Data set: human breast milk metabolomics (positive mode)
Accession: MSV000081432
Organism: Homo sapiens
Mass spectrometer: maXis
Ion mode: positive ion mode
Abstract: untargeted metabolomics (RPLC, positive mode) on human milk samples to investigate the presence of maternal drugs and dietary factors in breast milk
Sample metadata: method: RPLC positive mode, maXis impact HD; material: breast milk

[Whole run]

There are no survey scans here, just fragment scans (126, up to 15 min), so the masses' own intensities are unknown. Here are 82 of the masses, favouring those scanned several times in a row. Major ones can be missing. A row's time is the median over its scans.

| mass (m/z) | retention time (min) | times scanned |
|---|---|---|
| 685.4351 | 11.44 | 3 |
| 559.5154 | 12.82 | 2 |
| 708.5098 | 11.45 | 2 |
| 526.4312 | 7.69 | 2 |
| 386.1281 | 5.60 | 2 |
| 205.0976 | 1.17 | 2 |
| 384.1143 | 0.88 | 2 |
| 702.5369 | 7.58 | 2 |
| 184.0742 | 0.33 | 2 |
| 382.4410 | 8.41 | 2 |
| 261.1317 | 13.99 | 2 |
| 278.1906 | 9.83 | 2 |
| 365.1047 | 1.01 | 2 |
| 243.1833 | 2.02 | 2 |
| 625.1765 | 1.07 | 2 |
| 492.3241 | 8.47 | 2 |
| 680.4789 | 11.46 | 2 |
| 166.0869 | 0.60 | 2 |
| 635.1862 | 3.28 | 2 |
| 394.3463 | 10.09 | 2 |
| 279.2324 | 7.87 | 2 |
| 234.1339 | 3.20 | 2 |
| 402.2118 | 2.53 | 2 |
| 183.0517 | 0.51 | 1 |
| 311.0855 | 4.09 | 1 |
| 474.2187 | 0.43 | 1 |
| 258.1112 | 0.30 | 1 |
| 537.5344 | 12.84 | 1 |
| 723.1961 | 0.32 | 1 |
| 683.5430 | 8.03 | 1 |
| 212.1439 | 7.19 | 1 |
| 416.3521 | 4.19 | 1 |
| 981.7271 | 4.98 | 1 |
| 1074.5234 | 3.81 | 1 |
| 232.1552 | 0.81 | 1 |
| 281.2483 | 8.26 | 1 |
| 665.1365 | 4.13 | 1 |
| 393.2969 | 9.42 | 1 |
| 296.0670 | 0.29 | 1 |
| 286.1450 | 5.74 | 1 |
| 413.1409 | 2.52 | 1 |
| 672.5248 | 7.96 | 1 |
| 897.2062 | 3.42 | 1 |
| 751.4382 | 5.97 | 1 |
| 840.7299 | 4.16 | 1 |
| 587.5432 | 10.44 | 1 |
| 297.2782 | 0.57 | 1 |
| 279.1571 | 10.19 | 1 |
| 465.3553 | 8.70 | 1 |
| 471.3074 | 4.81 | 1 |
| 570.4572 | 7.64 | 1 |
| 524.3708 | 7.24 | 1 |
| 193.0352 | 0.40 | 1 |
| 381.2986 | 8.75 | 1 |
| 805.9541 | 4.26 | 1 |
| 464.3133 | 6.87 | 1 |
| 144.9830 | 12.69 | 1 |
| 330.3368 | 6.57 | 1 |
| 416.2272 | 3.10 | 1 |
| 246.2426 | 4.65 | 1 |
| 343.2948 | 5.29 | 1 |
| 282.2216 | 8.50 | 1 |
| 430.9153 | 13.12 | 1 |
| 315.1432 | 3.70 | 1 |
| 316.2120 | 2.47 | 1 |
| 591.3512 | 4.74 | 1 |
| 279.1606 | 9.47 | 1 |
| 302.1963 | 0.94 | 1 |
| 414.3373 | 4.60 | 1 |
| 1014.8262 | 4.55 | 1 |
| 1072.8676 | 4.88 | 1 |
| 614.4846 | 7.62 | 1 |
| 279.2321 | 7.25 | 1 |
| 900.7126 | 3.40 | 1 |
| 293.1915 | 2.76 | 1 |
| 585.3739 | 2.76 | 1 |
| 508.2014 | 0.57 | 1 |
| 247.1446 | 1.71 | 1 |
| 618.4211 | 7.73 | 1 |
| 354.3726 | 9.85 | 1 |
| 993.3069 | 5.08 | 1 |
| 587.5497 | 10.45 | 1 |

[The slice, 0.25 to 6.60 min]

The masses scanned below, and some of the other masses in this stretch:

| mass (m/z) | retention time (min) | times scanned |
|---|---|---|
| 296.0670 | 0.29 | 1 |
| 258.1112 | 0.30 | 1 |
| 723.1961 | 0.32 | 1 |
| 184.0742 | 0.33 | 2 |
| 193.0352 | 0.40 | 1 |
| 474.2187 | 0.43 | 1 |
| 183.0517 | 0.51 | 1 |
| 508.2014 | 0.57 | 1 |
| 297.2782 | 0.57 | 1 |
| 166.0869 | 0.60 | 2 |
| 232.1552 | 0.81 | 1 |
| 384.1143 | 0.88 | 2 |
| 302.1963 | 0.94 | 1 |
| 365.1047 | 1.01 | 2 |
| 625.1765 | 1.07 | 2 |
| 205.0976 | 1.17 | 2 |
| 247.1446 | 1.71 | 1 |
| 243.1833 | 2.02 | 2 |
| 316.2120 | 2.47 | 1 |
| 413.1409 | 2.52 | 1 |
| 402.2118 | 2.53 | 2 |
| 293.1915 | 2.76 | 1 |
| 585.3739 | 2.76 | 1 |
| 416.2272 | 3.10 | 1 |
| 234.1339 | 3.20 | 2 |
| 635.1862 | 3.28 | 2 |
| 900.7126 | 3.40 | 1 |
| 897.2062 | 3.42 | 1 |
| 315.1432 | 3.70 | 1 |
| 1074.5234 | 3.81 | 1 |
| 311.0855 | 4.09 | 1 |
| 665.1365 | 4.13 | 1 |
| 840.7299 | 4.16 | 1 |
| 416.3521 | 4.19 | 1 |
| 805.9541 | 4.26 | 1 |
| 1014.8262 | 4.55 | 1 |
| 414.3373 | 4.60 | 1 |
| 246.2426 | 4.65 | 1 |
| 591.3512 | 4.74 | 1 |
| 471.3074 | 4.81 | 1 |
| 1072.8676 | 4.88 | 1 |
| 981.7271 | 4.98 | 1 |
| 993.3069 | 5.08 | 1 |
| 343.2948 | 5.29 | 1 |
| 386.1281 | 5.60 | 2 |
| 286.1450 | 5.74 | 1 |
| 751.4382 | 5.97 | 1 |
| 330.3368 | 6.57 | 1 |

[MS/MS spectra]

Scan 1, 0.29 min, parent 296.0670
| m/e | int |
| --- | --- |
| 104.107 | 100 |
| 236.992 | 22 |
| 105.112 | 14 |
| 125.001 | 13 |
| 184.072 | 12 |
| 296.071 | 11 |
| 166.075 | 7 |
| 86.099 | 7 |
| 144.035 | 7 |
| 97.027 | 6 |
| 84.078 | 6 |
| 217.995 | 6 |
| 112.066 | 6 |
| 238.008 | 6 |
Likely Glycero-3-phosphocholine, C[N+](C)(C)CCOP(=O)([O-])OCC(O)CO (C8H20NO6P, [M+K]+). Estimated probability 0.82.
Chance of each structure for C8H20NO6P [M+K]+:
  Glycero-3-phosphocholine, C[N+](C)(C)CCOP(=O)([O-])OCC(O)CO 0.82
  other 0.18
Peaks:
  97.027 = C5H5O2+
  104.107 = C5H14NO+ choline
  184.072 = C5H15NO4P+ phosphocholine head group
  236.992 = C5H11KO6P+ loss of C3H9N

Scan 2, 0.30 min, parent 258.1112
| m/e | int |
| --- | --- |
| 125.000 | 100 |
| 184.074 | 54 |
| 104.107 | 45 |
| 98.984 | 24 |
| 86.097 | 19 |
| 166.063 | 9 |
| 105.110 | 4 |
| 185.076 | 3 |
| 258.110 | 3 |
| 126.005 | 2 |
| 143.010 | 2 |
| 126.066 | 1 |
Comes out with scan 1, and together they fit one molecule, C8H20NO6P, as [M+K]+ there and [M+H]+ here. [M+H]+ of Glycero-3-phosphocholine (C8H20NO6P); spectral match. C[N+](C)(C)CCOP(=O)([O-])OCC(O)CO.
Peaks:
  86.097 = C5H12N+
  98.984 = H4O4P+
  104.107 = C5H14NO+ choline
  125.000 = C2H6O4P+
  166.063 = C5H13NO3P+ loss of C3H8O3
  184.074 = C5H15NO4P+ phosphocholine head group
  258.110 = precursor

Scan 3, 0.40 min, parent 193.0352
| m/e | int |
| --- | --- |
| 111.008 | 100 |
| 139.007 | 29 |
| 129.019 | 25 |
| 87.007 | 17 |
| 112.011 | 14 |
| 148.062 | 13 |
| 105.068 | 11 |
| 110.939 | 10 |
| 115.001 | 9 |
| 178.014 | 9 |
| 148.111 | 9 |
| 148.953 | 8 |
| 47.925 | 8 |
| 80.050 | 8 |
Tentatively Citric acid, O=C(O)CC(O)(CC(=O)O)C(=O)O (C6H8O7, [M+H]+). Estimated probability 0.58.
Chance of each structure for C6H8O7 [M+H]+:
  Citric acid, O=C(O)CC(O)(CC(=O)O)C(=O)O 0.58
  other 0.42
Peaks:
  87.007 = C3H3O3+
  111.008 = C5H3O3+
  129.019 = C5H5O4+ loss of CH2O2 + H2O

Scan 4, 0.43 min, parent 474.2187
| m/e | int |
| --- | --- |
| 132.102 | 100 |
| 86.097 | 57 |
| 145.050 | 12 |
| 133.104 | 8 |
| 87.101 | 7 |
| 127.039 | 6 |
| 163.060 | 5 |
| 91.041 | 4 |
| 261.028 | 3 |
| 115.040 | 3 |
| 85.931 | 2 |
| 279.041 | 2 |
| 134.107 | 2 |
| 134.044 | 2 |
Tentative composition C18H36NO13+. This ion alone may not settle the call. Estimated probability 0.55.
Peaks:
  86.097 = C5H12N+
  127.039 = C6H7O3+
  132.102 = C6H14NO2+
  145.050 = C6H9O4+
  163.060 = C6H11O5+

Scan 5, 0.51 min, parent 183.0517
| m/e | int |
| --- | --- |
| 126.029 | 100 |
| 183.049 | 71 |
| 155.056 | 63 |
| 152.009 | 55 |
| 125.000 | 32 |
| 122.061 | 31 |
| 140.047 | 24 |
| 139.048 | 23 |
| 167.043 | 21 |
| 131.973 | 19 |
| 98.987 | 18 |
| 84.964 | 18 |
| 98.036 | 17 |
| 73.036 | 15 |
Losses from the precursor: CO to 155.056, CH5N to 152.009, HNCO to 140.047. Ranked ion formulas (unconfirmed): C6H7N4O3+ 0.63. The first would be C6H6N4O3 as [M+H]+. Assuming C6H7N4O3+: fragment formulas: 155.056 C5H7N4O2+, 140.047 C5H6N3O2+, 126.029 C4H4N3O2+, 98.036 C3H4N3O+. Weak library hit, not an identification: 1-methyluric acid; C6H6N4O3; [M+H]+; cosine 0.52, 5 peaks.

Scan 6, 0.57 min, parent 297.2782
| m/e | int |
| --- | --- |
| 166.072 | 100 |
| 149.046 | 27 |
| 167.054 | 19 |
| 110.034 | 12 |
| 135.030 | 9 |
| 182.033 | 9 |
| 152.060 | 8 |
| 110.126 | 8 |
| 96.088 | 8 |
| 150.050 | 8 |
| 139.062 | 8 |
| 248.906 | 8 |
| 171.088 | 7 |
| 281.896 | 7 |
Unassigned.

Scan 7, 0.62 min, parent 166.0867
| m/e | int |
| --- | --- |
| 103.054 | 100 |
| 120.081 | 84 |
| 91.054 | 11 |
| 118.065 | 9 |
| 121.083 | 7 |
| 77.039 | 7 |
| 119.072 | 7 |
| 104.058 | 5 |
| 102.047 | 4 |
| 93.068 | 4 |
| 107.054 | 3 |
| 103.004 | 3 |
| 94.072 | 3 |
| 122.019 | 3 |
Tentatively Phenylalanine, NC(Cc1ccccc1)C(=O)O (C9H11NO2, [M+H]+). Estimated probability 0.66.
Chance of each structure for C9H11NO2 [M+H]+:
  Phenylalanine, NC(Cc1ccccc1)C(=O)O 0.66
  other 0.34
Peaks:
  77.039 = C6H5+ loss of C3H7NO2
  91.054 = C7H7+ loss of C2H5NO2
  103.054 = C8H7+ loss of CH5NO2
  118.065 = C8H8N+ loss of CH4O2
  120.081 = C8H10N+ loss of CH2O2

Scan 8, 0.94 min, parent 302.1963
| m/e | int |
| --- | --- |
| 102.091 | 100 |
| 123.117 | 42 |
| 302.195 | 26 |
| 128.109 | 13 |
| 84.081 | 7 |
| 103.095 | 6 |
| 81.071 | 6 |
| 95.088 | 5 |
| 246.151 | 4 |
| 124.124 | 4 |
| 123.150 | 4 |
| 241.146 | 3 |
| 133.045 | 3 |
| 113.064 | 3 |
Tentatively CC1(C)CC(OC(=O)CCC(=O)O)CC(C)(C)N1CCO (C15H27NO5, [M+H]+). Estimated probability 0.62.
Chance of each structure for C15H27NO5 [M+H]+:
  CC1(C)CC(OC(=O)CCC(=O)O)CC(C)(C)N1CCO 0.62
  CC1(C)CC(O)CC(C)(C)N1CCOC(=O)CCC(=O)O 0.05
  CCON1C(C)(C)CC(OC(=O)CCC(=O)O)CC1(C)C 0.04
  CC(O)N1C(C)(C)CC(OC(=O)CCC(=O)O)CC1(C)C 0.03
  other 0.26
Peaks:
  81.071 = C6H9+
  84.081 = C5H10N+
  102.091 = C5H12NO+
  123.117 = C9H15+
  128.109 = C7H14NO+
  302.195 = precursor

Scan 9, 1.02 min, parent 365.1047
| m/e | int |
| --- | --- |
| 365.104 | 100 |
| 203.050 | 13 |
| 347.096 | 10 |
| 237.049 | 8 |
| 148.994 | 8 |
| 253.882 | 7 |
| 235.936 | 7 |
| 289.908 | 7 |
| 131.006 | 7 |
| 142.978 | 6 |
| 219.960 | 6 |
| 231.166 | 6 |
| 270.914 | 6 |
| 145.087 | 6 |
Tentative composition C12H22NaO11+. A better scan would help confirm this.

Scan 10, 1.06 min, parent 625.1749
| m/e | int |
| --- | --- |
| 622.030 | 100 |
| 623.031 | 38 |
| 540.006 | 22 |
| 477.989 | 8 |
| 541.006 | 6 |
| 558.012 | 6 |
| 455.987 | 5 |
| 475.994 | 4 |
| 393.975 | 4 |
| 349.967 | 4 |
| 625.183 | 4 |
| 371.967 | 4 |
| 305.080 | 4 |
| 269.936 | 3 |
Composition C28H33O16+; not identified further. Much of the strong signal is not assigned to this ion.

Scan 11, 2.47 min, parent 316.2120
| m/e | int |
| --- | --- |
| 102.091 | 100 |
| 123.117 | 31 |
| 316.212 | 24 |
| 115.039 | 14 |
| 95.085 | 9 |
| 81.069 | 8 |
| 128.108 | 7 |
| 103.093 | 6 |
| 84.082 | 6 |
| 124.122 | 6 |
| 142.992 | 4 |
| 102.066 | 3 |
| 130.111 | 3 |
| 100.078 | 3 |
Likely formula C16H29NO5 ([M+H]+, ion C16H30NO5+). Estimated probability 0.87.
Chance of each structure for C16H29NO5 [M+H]+:
  COC(=O)CCC(=O)OCCN1C(C)(C)CC(O)CC1(C)C 0.11
  CC1(C)CC(OC(=O)CCCC(=O)O)CC(C)(C)N1CCO (in silico) 0.03
  COC(=O)CCC(=O)OC1CC(C)(C)N(CCO)C(C)(C)C1 (in silico) 0.03
  other 0.83
Peaks:
  81.069 = C6H9+
  84.082 = C5H10N+
  95.085 = C7H11+
  102.091 = C5H12NO+
  115.039 = C5H7O3+
  123.117 = C9H15+
  128.108 = C7H14NO+
  316.212 = precursor

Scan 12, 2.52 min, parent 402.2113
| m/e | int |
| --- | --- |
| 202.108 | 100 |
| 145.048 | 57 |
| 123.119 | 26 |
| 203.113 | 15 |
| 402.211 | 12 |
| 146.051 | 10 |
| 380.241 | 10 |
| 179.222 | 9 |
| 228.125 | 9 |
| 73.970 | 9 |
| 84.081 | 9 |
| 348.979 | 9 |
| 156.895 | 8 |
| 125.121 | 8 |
Likely formula C19H31NO8 ([M+H]+, ion C19H32NO8+). A better scan would help confirm this. Estimated probability 0.92.
Chance of each structure for C19H31NO8 [M+H]+:
  CC1(C)CC(OC(=O)CCC(=O)O)CC(C)(C)N1CCOC(=O)CCC(=O)O (in silico) 0.20
  other 0.80
Peaks:
  84.081 = C5H10N+
  145.048 = C6H9O4+
  202.108 = C9H16NO4+
  228.125 = C11H18NO4+
  402.211 = precursor

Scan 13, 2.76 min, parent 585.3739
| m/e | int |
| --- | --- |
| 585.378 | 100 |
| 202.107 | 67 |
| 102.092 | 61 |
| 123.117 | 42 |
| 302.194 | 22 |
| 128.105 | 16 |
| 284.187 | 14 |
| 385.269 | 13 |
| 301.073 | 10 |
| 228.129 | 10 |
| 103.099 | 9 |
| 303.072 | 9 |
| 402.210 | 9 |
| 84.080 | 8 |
Tentative composition C30H53N2O9+. Estimated probability 0.69.
Chance of each structure for C30H52N2O9 [M+H]+:
  CC1(C)CC(OC(=O)CCC(=O)OC2CC(C)(C)N(CCOC(=O)CCC(=O)O)C(C)(C)C2)CC(C)(C)N1CCO (in silico) 0.10
  other 0.90
Peaks:
  84.080 = C5H10N+
  102.092 = C5H12NO+
  123.117 = C9H15+
  202.107 = C9H16NO4+
  284.187 = C15H26NO4+
  301.073 = C16H13O6+
  302.194 = C22H24N+
  303.072 = C12H15O9+
  385.269 = C20H37N2O5+
  402.210 = C19H32NO8+
  585.378 = precursor

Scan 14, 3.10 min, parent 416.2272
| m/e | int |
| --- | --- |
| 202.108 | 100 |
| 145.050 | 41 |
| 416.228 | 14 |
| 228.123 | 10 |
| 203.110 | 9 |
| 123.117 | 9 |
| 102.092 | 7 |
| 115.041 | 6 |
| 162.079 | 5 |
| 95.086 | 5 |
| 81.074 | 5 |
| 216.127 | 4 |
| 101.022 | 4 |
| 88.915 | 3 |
Likely formula C20H33NO8 ([M+H]+, ion C20H34NO8+). Estimated probability 0.80.
Chance of each structure for C20H33NO8 [M+H]+:
  COC(=O)CCC(=O)OC1CC(C)(C)N(CCOC(=O)CCC(=O)O)C(C)(C)C1 (in silico) 0.18
  other 0.82
Peaks:
  95.086 = C7H11+
  101.022 = C4H5O3+
  102.092 = C5H12NO+
  123.117 = C9H15+
  145.050 = C6H9O4+
  202.108 = C9H16NO4+
  228.123 = C11H18NO4+
  416.228 = precursor

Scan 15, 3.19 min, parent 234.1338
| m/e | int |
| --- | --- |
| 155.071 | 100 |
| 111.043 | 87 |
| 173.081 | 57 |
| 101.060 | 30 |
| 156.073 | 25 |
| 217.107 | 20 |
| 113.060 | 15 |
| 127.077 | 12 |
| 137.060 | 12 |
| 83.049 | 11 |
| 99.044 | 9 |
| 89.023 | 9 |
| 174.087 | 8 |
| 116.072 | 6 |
Tentatively Lactone G (AA-DEG), O=C1CCCCC(=O)OCCOCCO1 (C10H16O5, [M+NH4]+). Estimated probability 0.67.
Chance of each structure for C10H16O5 [M+NH4]+:
  Lactone G (AA-DEG), O=C1CCCCC(=O)OCCOCCO1 0.67
  6-O-ethenyl 1-O-(2-hydroxyethyl) hexanedioate, C=COC(=O)CCCCC(=O)OCCO 0.07
  6-(2-ethenoxyethoxy)-6-oxohexanoic acid, C=COCCOC(=O)CCCCC(=O)O 0.04
  8-(2-hydroxyethoxy)-1,4-dioxaspiro[4.5]decan-6-one, O=C1CC(OCCO)CCC12OCCO2 0.03
  other 0.19
Peaks:
  83.049 = C5H7O+
  89.023 = C3H5O3+
  99.044 = C5H7O2+
  101.060 = C5H9O2+
  111.043 = C6H7O2+
  113.060 = C6H9O2+
  127.077 = C7H11O2+
  137.060 = C8H9O2+
  155.071 = C8H11O3+
  173.081 = C8H13O4+ loss of C2H7NO
  217.107 = C10H17O5+ loss of NH3

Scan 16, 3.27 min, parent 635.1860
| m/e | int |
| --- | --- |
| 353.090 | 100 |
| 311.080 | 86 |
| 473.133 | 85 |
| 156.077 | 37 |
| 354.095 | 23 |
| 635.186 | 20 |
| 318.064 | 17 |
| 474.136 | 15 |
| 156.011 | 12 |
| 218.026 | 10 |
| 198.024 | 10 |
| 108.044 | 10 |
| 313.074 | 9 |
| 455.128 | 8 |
Likely COc1cc(NS(=O)(=O)c2ccc(NC3OC(CO)C(OC4OC(CO)C(O)C(O)C4O)C(O)C3O)cc2)nc(OC)n1 or a close isomer (C24H34N4O14S, [M+H]+). Estimated probability 0.73.
Peaks:
  108.044 = C6H6NO+
  156.011 = C6H6NO2S+
  156.077 = C6H10N3O2+
  635.186 = precursor

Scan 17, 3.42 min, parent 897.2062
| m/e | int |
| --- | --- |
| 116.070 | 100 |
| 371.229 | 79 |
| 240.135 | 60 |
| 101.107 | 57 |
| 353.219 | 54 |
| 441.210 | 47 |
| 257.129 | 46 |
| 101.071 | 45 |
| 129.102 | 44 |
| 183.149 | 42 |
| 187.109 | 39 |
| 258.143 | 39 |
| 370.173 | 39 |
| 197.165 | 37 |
By mass alone: 116.070 C5H10NO2+, 101.107 C5H13N2+, 101.071 C4H9N2O+.

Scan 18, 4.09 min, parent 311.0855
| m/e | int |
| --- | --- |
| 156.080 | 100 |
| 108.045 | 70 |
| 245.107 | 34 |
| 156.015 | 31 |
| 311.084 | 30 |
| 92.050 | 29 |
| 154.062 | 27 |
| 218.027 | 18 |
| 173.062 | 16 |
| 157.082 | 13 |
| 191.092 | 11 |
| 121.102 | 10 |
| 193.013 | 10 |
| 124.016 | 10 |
By mass alone: 92.050 C6H6N+.

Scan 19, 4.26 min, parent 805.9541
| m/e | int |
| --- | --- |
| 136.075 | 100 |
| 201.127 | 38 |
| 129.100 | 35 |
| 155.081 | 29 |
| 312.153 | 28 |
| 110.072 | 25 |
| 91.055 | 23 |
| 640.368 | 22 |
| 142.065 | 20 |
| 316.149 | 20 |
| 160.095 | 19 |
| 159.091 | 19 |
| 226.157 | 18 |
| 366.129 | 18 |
By mass alone: 91.055 C7H7+.

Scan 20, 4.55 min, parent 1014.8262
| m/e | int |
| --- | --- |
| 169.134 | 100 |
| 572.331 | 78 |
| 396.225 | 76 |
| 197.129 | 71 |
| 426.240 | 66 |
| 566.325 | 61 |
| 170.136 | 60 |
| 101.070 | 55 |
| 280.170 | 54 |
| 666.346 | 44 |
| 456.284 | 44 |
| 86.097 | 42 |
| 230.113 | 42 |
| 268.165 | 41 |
By mass alone: 101.070 C4H9N2O+, 86.097 C5H12N+.

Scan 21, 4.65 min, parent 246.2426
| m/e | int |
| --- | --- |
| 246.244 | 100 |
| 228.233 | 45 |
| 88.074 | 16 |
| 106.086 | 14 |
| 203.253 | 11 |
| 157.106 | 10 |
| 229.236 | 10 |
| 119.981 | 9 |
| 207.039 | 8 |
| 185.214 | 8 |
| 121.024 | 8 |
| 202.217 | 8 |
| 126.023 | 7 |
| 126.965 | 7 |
Tentative composition C14H32NO2+.

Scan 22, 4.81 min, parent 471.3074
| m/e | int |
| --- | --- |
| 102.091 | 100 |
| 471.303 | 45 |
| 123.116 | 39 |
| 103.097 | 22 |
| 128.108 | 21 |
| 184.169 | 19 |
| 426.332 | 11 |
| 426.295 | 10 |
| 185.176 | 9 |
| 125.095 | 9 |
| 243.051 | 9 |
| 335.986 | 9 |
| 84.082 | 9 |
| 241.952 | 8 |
Likely formula C24H42N2O7 ([M+H]+, ion C24H43N2O7+). A better scan would help confirm this. Estimated probability 0.74.
Peaks:
  84.082 = C5H10N+
  102.091 = C5H12NO+
  123.116 = C9H15+
  128.108 = C7H14NO+
  184.169 = C11H22NO+
  243.051 = C10H11O7+
  471.303 = precursor

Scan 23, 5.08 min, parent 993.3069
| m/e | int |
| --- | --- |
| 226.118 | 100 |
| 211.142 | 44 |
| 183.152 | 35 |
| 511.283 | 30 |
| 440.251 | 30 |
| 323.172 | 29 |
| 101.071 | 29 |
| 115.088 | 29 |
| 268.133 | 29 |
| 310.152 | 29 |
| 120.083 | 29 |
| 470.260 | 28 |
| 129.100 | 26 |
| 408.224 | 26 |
By mass alone: 115.088 C5H11N2O+, 101.071 C4H9N2O+.

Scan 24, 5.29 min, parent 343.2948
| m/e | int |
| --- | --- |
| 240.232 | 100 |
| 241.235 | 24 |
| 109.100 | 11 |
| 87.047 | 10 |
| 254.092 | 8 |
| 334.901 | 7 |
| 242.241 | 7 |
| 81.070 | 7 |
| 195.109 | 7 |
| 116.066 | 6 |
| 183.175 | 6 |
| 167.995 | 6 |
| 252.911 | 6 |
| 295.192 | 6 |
Tentative composition C19H39N2O3+. Estimated probability 0.89.
Peaks:
  81.070 = C6H9+
  109.100 = C8H13+
  183.175 = C12H23O+
  240.232 = C15H30NO+

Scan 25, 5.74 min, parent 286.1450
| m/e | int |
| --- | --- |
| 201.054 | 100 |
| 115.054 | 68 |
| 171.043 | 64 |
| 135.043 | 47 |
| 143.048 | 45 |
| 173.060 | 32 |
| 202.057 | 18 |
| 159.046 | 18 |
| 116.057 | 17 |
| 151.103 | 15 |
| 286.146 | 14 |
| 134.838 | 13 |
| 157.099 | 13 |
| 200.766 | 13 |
Likely Piperine, O=C(C=CC=Cc1ccc2c(c1)OCO2)N1CCCCC1 (C17H19NO3, [M+H]+). Estimated probability 0.87.
Chance of each structure for C17H19NO3 [M+H]+:
  Piperine, O=C(C=CC=Cc1ccc2c(c1)OCO2)N1CCCCC1 0.87
  other 0.13
Peaks:
  115.054 = C9H7+
  135.043 = C8H7O2+
  143.048 = C10H7O+
  171.043 = C11H7O2+
  173.060 = C11H9O2+
  201.054 = C12H9O3+ loss of C5H11N
  286.146 = precursor

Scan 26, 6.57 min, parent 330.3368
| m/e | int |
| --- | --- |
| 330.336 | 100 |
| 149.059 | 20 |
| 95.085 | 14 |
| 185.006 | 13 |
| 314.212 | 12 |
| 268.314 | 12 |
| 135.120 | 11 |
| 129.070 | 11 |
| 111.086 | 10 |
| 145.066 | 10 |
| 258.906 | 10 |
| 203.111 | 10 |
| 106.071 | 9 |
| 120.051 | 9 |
Tentative composition C20H44NO2+. A better scan would help confirm this.

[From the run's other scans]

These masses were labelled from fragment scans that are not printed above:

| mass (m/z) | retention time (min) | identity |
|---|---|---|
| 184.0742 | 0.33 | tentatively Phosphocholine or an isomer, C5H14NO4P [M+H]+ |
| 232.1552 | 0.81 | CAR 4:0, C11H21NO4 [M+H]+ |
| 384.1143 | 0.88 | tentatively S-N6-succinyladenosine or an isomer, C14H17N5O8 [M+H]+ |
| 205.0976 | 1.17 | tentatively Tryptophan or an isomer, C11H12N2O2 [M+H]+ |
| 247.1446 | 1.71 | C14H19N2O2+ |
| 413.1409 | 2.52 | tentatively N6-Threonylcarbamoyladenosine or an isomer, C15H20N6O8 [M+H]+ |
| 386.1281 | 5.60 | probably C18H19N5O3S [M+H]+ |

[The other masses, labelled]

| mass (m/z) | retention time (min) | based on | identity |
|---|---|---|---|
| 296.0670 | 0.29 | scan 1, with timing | probably [M+K]+ of the molecule that gives 258.1112 (putatively Glycero-3-phosphocholine) |
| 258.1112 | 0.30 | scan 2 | putatively Glycero-3-phosphocholine, C8H20NO6P [M+H]+ |
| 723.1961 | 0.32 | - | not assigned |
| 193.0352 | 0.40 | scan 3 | tentatively Citric acid, C6H8O7 [M+H]+ |
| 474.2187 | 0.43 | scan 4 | tentatively C18H36NO13+ |
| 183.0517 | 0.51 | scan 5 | not assigned |
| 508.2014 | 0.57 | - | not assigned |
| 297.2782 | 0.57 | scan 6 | not assigned |
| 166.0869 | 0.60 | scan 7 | tentatively Phenylalanine, C9H11NO2 [M+H]+ |
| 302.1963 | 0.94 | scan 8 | tentatively CC1(C)CC(OC(=O)CCC(=O)O)CC(C)(C)N1CCO, C15H27NO5 [M+H]+, usually a lab contaminant |
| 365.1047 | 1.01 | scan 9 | tentatively C12H22NaO11+ |
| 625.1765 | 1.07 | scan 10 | probably C28H33O16+ (the spectrum may be mixed) |
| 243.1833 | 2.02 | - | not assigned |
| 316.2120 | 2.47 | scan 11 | probably C16H29NO5 [M+H]+ |
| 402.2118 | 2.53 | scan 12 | probably C19H31NO8 [M+H]+ |
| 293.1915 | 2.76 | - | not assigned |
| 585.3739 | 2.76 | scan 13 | tentatively C30H53N2O9+ |
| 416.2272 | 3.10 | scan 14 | probably C20H33NO8 [M+H]+ |
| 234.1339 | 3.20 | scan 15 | tentatively Lactone G (AA-DEG), C10H16O5 [M+NH4]+, usually a lab contaminant |
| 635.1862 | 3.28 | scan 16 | likely COc1cc(NS(=O)(=O)c2ccc(NC3OC(CO)C(OC4OC(CO)C(O)C(O)C4O)C(O)C3O)cc2)nc(OC)n1 or an isomer, C24H34N4O14S [M+H]+ |
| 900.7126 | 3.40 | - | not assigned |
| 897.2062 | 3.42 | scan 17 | not assigned |
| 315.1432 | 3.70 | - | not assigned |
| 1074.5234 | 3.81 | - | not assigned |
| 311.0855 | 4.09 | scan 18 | not assigned |
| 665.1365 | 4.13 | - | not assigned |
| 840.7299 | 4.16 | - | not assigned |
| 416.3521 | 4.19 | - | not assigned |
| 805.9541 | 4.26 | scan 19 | not assigned |
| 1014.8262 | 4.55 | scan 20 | not assigned |
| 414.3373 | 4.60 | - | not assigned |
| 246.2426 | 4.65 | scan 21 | tentatively C14H32NO2+ |
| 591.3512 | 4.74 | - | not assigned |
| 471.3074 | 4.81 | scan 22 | probably C24H42N2O7 [M+H]+ |
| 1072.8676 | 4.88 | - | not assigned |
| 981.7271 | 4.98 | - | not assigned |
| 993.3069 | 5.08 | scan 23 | not assigned |
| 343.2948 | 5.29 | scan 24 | tentatively C19H39N2O3+ |
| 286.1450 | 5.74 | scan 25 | likely Piperine, C17H19NO3 [M+H]+ |
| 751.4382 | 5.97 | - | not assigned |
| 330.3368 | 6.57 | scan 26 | tentatively C20H44NO2+ |

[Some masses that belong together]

- At 0.30 min, 2 masses probably come from one molecule, putatively Glycero-3-phosphocholine (C8H20NO6P): 258.1112 [M+H]+ and 296.0670 [M+K]+.